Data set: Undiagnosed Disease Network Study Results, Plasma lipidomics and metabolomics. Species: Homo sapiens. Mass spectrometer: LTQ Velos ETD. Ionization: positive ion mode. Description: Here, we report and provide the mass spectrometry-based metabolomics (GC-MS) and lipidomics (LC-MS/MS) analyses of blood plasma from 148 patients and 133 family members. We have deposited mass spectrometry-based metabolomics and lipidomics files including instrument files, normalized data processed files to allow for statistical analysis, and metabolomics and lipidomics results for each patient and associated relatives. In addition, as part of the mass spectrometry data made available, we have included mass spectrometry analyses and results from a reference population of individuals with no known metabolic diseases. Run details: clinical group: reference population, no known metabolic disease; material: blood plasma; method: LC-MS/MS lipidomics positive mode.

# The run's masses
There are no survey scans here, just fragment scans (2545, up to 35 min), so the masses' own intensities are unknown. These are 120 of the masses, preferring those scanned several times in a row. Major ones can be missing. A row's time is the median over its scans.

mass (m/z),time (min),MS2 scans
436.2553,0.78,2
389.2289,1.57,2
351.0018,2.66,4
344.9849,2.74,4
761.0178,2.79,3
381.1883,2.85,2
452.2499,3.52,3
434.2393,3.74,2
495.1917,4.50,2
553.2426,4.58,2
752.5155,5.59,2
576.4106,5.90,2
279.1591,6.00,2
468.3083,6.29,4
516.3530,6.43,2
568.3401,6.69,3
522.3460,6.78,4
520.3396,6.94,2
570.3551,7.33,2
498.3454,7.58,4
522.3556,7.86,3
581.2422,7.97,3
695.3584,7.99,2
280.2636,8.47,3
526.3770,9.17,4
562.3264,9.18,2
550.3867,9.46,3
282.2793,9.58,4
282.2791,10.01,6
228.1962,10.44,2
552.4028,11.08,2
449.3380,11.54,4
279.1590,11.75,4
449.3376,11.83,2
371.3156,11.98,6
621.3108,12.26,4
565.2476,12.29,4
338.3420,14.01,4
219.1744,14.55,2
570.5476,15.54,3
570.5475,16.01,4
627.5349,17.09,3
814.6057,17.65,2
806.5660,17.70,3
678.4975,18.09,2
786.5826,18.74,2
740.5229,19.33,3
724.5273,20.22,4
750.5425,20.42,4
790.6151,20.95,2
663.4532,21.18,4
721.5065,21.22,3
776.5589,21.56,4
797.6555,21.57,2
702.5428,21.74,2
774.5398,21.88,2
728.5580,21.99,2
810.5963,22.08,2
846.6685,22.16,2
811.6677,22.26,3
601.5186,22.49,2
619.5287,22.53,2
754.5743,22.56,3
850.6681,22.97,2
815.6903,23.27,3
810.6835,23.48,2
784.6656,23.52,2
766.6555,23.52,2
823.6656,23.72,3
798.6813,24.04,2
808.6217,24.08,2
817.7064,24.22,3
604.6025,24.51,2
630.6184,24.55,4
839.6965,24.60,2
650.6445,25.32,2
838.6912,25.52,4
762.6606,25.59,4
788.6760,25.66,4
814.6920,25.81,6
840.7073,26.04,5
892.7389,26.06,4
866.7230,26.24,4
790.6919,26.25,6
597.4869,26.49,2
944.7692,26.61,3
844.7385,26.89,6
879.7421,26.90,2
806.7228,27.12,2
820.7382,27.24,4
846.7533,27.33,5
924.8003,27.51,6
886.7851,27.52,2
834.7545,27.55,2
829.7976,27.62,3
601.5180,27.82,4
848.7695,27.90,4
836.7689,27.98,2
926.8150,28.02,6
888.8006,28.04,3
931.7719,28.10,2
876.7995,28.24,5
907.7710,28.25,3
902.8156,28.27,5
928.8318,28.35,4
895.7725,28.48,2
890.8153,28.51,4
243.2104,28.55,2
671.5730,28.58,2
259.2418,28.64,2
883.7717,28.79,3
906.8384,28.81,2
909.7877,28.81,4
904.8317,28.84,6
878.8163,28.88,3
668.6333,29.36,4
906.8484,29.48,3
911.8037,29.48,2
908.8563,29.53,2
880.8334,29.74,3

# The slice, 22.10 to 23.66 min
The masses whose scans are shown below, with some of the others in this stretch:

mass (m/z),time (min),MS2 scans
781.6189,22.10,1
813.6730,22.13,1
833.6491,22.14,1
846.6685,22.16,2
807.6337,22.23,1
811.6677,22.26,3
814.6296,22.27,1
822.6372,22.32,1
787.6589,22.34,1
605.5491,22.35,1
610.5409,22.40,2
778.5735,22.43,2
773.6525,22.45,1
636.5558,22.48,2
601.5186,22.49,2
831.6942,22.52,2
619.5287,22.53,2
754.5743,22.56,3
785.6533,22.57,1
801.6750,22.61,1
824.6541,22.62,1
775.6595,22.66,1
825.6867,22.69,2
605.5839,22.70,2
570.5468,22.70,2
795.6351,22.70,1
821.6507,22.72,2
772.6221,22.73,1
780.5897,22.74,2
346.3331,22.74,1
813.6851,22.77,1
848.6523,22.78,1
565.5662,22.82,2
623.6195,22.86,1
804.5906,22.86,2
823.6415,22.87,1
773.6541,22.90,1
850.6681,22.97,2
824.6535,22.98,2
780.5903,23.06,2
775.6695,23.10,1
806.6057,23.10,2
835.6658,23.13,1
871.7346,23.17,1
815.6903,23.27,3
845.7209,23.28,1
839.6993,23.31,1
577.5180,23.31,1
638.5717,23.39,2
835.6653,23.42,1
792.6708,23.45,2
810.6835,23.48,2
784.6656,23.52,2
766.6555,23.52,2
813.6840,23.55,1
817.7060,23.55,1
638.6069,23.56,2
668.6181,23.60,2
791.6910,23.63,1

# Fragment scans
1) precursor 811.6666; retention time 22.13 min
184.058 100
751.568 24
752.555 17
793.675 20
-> Best ion formula, uncertain: C47H92N2O6P+. This scan alone may not settle the call. Some main peaks are unassigned, so the spectrum may be mixed.

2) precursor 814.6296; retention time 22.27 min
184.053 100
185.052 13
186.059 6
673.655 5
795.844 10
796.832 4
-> Ion formula C46H89NO8P+; adduct and structure open. This scan alone may not settle the call.

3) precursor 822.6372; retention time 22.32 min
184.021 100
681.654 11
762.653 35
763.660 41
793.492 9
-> Best ion formula, uncertain: C48H89NO7P+. This scan alone may not settle the call. Some main peaks are unassigned, so the spectrum may be mixed.

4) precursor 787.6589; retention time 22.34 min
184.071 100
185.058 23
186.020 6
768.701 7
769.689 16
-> Best ion formula, uncertain: C45H90N2O6P+. The selected precursor is its M+2 isotope peak.

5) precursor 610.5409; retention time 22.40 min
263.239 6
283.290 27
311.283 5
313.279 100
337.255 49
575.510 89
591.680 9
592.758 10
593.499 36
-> Best ion formula, uncertain: C37H72NO5+. This scan alone may not settle the call.

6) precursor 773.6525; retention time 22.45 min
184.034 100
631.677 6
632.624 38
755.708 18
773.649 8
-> Best ion formula, uncertain: C44H90N2O6P+. Some main peaks are unassigned, so the spectrum may be mixed.

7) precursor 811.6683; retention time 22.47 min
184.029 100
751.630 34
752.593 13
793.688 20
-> Best ion formula, uncertain: C47H92N2O6P+. This scan alone may not settle the call. Estimated probability 0.69.
Peak assignments: 184.029 C8H9O3P+•; 752.593 C44H83NO6P+ loss of C3H9N

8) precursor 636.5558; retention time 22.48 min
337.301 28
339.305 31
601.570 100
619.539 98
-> Best ion formula, uncertain: C39H74NO5+. This scan alone may not settle the call. Some main peaks are unassigned, so the spectrum may be mixed.

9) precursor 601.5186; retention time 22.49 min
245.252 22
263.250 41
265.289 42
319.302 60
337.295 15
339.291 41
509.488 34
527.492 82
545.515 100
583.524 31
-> Best ion formula, uncertain: C39H69O4+.

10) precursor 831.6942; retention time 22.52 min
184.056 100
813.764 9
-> Best ion formula, uncertain: C47H96N2O7P+. This scan alone may not settle the call.

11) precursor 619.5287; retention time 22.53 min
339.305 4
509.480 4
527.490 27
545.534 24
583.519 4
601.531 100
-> Reads as inorganic or metal-containing ion. Estimated probability 0.80.

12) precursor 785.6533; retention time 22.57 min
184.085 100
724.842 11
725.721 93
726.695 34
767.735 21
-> C45H90N2O6P+; most likely C45H89N2O6P as [M+H]+. No structure assigned. Some main peaks are unassigned, so the spectrum may be mixed.

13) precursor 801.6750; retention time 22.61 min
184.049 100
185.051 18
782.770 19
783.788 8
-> Tentatively the lipid SM 41:2;O2 (C46H91N2O6P, [M+H]+). The selected precursor is its M+2 isotope peak. Estimated probability 0.67.

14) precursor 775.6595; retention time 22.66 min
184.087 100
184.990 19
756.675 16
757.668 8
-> Best ion formula, uncertain: C44H90N2O6P+. The selected precursor is its M+2 isotope peak.

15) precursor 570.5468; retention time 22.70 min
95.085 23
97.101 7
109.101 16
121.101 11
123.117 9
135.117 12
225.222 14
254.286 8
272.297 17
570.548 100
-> Best ion formula, uncertain: C35H72NO4+. This scan alone may not settle the call. Estimated probability 0.77.
Peak assignments: 95.085 C7H11+; 97.101 C7H13+; 109.101 C8H13+; 121.101 C9H13+; 123.117 C9H15+; 135.117 C10H15+; 225.222 C15H29O+; 570.548 C35H72NO4+ precursor

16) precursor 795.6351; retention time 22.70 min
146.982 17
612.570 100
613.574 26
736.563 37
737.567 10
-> C44H89N2NaO6P+; most likely C44H89N2O6P as [M+Na]+. No structure assigned. Estimated probability 0.78.
Peak assignments: 146.982 C2H5NaO4P+; 736.563 C41H80NNaO6P+ loss of C3H9N

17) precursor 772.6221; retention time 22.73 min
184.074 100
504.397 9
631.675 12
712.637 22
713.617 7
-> ether phosphatidylcholine; PC O-36:2; C44H86NO7P; [M+H]+.
Peak assignments: 184.074 C5H15NO4P+

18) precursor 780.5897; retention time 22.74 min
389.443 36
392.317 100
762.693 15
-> Best ion formula, uncertain: C45H83NO7P+. Estimated probability 0.73.
Peak assignments: 392.317 C24H42NO3+

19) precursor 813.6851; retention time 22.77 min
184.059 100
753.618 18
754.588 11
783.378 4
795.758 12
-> Best ion formula, uncertain: C47H94N2O6P+. This scan alone may not settle the call.

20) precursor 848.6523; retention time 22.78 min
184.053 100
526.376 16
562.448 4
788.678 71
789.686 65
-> Best ion formula, uncertain: C50H91NO7P+. This scan alone may not settle the call.

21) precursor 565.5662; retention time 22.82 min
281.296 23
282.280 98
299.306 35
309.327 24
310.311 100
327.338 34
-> [M+H]+ of C36H72N2O2; probably N-[2-(hexadecanoylamino)ethyl]octadecanamide, CCCCCCCCCCCCCCCCCC(=O)NCCNC(=O)CCCCCCCCCCCCCCC or a near isomer. Estimated probability 0.73.
Peak assignments: 281.296 C18H37N2+; 282.280 C18H36NO+; 299.306 C18H39N2O+; 309.327 C20H41N2+; 310.311 C20H40NO+; 327.338 C20H43N2O+

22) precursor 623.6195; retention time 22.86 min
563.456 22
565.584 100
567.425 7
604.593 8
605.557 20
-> Reads as inorganic or metal-containing ion. This scan alone may not settle the call. Estimated probability 0.78.

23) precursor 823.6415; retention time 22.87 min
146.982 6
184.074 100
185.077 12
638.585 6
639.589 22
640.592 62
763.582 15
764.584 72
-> Tentatively the lipid PC O-40:5 (C48H88NO7P, [M+H]+). The selected precursor is its M+1 isotope peak. Estimated probability 0.68.

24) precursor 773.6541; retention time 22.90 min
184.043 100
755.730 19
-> Probably PE-Cer 42:1;O2, C44H89N2O6P, as [M+H]+. This scan alone may not settle the call. Estimated probability 0.71.

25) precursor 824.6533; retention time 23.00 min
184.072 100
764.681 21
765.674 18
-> Level 3: PC O-40:4 | C48H90NO7P | [M+H]+.

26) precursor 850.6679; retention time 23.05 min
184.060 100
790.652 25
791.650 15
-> Tentatively the lipid PC 42:3 (C50H94NO8P, [M+H-H2O]+). This scan alone may not settle the call. Estimated probability 0.69.
Peak assignments: 184.060 C8H10NO4+

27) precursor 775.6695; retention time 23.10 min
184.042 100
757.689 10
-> Best ion formula, uncertain: C44H92N2O6P+. This scan alone may not settle the call.

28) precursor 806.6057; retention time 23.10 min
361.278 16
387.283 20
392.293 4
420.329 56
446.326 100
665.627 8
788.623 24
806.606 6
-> Ion formula C47H85NO7P+; adduct and structure open. Estimated probability 0.95. Likely class: Glycerophospholipids. This scan alone may not settle the call.
Peak assignments: 361.278 C26H35N+•; 392.293 C20H43NO4P+; 446.326 C27H44NO4+; 806.606 C47H85NO7P+ precursor

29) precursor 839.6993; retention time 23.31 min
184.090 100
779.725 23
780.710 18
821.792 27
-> Ion formula C49H96N2O6P+; adduct and structure open. This scan alone may not settle the call.

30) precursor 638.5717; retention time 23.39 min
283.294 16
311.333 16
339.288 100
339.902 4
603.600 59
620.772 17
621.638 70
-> Best ion formula, uncertain: C39H76NO5+. Some main peaks are unassigned, so the spectrum may be mixed.

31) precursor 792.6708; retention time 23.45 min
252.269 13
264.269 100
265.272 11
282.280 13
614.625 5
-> Probably HexCer 42:2;O2, C48H91NO8, as [M+H-H2O]+. Estimated probability 0.82.
Peak assignments: 252.269 C17H34N+; 264.269 C18H34N+; 282.280 C18H36NO+; 614.625 C42H80NO+

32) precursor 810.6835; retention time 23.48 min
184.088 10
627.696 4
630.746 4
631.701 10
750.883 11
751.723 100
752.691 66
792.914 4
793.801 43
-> Ion formula C48H92NO8+; adduct and structure open. This scan alone may not settle the call. Some main peaks are unassigned, so the spectrum may be mixed.

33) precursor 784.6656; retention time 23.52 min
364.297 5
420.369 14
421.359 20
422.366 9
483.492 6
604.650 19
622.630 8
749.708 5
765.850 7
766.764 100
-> Ion formula C46H90NO8+; adduct and structure open. This scan alone may not settle the call. Some main peaks are unassigned, so the spectrum may be mixed.

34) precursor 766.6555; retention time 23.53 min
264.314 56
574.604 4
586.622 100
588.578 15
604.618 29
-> Ion formula C46H88NO7+; adduct and structure open. This scan alone may not settle the call.

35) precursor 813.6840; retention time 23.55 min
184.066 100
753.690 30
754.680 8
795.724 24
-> Best ion formula, uncertain: C47H94N2O6P+. Estimated probability 0.55.

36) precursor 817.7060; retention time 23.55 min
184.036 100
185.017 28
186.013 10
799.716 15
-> Best ion formula, uncertain: C47H96N2O6P+. The selected precursor is its M+2 isotope peak.

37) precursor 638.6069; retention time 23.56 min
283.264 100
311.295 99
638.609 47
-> Best ion formula, uncertain: C40H80NO4+. Estimated probability 0.84.
Peak assignments: 283.264 C18H35O2+; 311.295 C20H39O2+; 638.609 C40H80NO4+ precursor

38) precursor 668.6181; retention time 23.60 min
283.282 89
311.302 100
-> Best ion formula, uncertain: C41H82NO5+. This scan alone may not settle the call. Some main peaks are unassigned, so the spectrum may be mixed.

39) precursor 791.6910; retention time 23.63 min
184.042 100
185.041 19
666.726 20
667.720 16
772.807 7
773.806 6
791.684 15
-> Best ion formula, uncertain: C45H94N2O6P+. The selected precursor is its M+2 isotope peak.

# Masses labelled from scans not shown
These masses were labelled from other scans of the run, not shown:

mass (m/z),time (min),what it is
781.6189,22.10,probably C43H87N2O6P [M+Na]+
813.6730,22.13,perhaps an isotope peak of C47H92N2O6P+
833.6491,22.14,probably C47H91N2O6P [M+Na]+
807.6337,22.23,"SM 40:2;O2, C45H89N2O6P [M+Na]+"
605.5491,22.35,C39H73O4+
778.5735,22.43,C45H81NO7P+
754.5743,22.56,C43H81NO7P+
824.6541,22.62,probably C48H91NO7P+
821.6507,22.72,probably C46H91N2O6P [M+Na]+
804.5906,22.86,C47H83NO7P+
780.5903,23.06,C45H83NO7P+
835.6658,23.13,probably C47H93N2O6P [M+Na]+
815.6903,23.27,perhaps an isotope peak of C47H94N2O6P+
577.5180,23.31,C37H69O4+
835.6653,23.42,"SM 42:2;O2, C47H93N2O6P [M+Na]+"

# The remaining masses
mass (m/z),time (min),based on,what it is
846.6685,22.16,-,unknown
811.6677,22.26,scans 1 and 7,tentatively C47H92N2O6P+ (the spectrum may be mixed)
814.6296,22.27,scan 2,probably C46H89NO8P+
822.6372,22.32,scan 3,tentatively C48H89NO7P+ (the spectrum may be mixed)
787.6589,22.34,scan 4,perhaps an isotope peak of C45H90N2O6P+
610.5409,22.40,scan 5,tentatively C37H72NO5+
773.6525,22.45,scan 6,tentatively C44H90N2O6P+ (the spectrum may be mixed)
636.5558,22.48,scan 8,tentatively C39H74NO5+ (the spectrum may be mixed)
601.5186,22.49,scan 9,tentatively C39H69O4+
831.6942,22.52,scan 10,tentatively C47H96N2O7P+
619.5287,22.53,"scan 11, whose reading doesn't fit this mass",unknown
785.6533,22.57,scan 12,probably C45H89N2O6P [M+H]+ (the spectrum may be mixed)
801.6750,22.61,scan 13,perhaps an isotope peak of C46H92N2O6P+
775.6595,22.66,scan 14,perhaps an isotope peak of C44H90N2O6P+
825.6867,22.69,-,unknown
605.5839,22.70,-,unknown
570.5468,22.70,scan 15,tentatively C35H72NO4+
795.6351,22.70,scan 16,probably C44H89N2O6P [M+Na]+
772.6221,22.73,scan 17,"PC O-36:2, C44H86NO7P [M+H]+"
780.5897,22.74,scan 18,tentatively C45H83NO7P+
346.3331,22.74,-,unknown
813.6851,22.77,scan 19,tentatively C47H94N2O6P+
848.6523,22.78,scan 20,tentatively C50H91NO7P+
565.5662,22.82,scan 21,"likely N-[2-(hexadecanoylamino)ethyl]octadecanamide or an isomer, C36H72N2O2 [M+H]+, usually a lab contaminant"
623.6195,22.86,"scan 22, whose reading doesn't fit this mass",unknown
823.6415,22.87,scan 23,perhaps an isotope peak of C48H89NO7P+
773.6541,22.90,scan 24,"likely PE-Cer 42:1;O2, C44H89N2O6P [M+H]+"
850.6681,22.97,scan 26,"tentatively PC 42:3, C50H94NO8P [M+H-H2O]+"
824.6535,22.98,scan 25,"PC O-40:4, C48H90NO7P [M+H]+"
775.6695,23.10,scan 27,tentatively C44H92N2O6P+
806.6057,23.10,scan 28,probably C47H85NO7P+
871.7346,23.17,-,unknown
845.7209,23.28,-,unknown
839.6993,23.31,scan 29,probably C49H96N2O6P+
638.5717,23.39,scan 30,tentatively C39H76NO5+ (the spectrum may be mixed)
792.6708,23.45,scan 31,"likely HexCer 42:2;O2, C48H91NO8 [M+H-H2O]+"
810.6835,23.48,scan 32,probably C48H92NO8+ (the spectrum may be mixed)
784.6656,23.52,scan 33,probably C46H90NO8+ (the spectrum may be mixed)
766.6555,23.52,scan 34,probably C46H88NO7+
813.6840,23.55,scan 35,tentatively C47H94N2O6P+
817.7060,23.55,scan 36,perhaps an isotope peak of C47H96N2O6P+
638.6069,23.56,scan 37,tentatively C40H80NO4+
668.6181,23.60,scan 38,tentatively C41H82NO5+ (the spectrum may be mixed)
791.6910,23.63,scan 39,perhaps an isotope peak of C45H94N2O6P+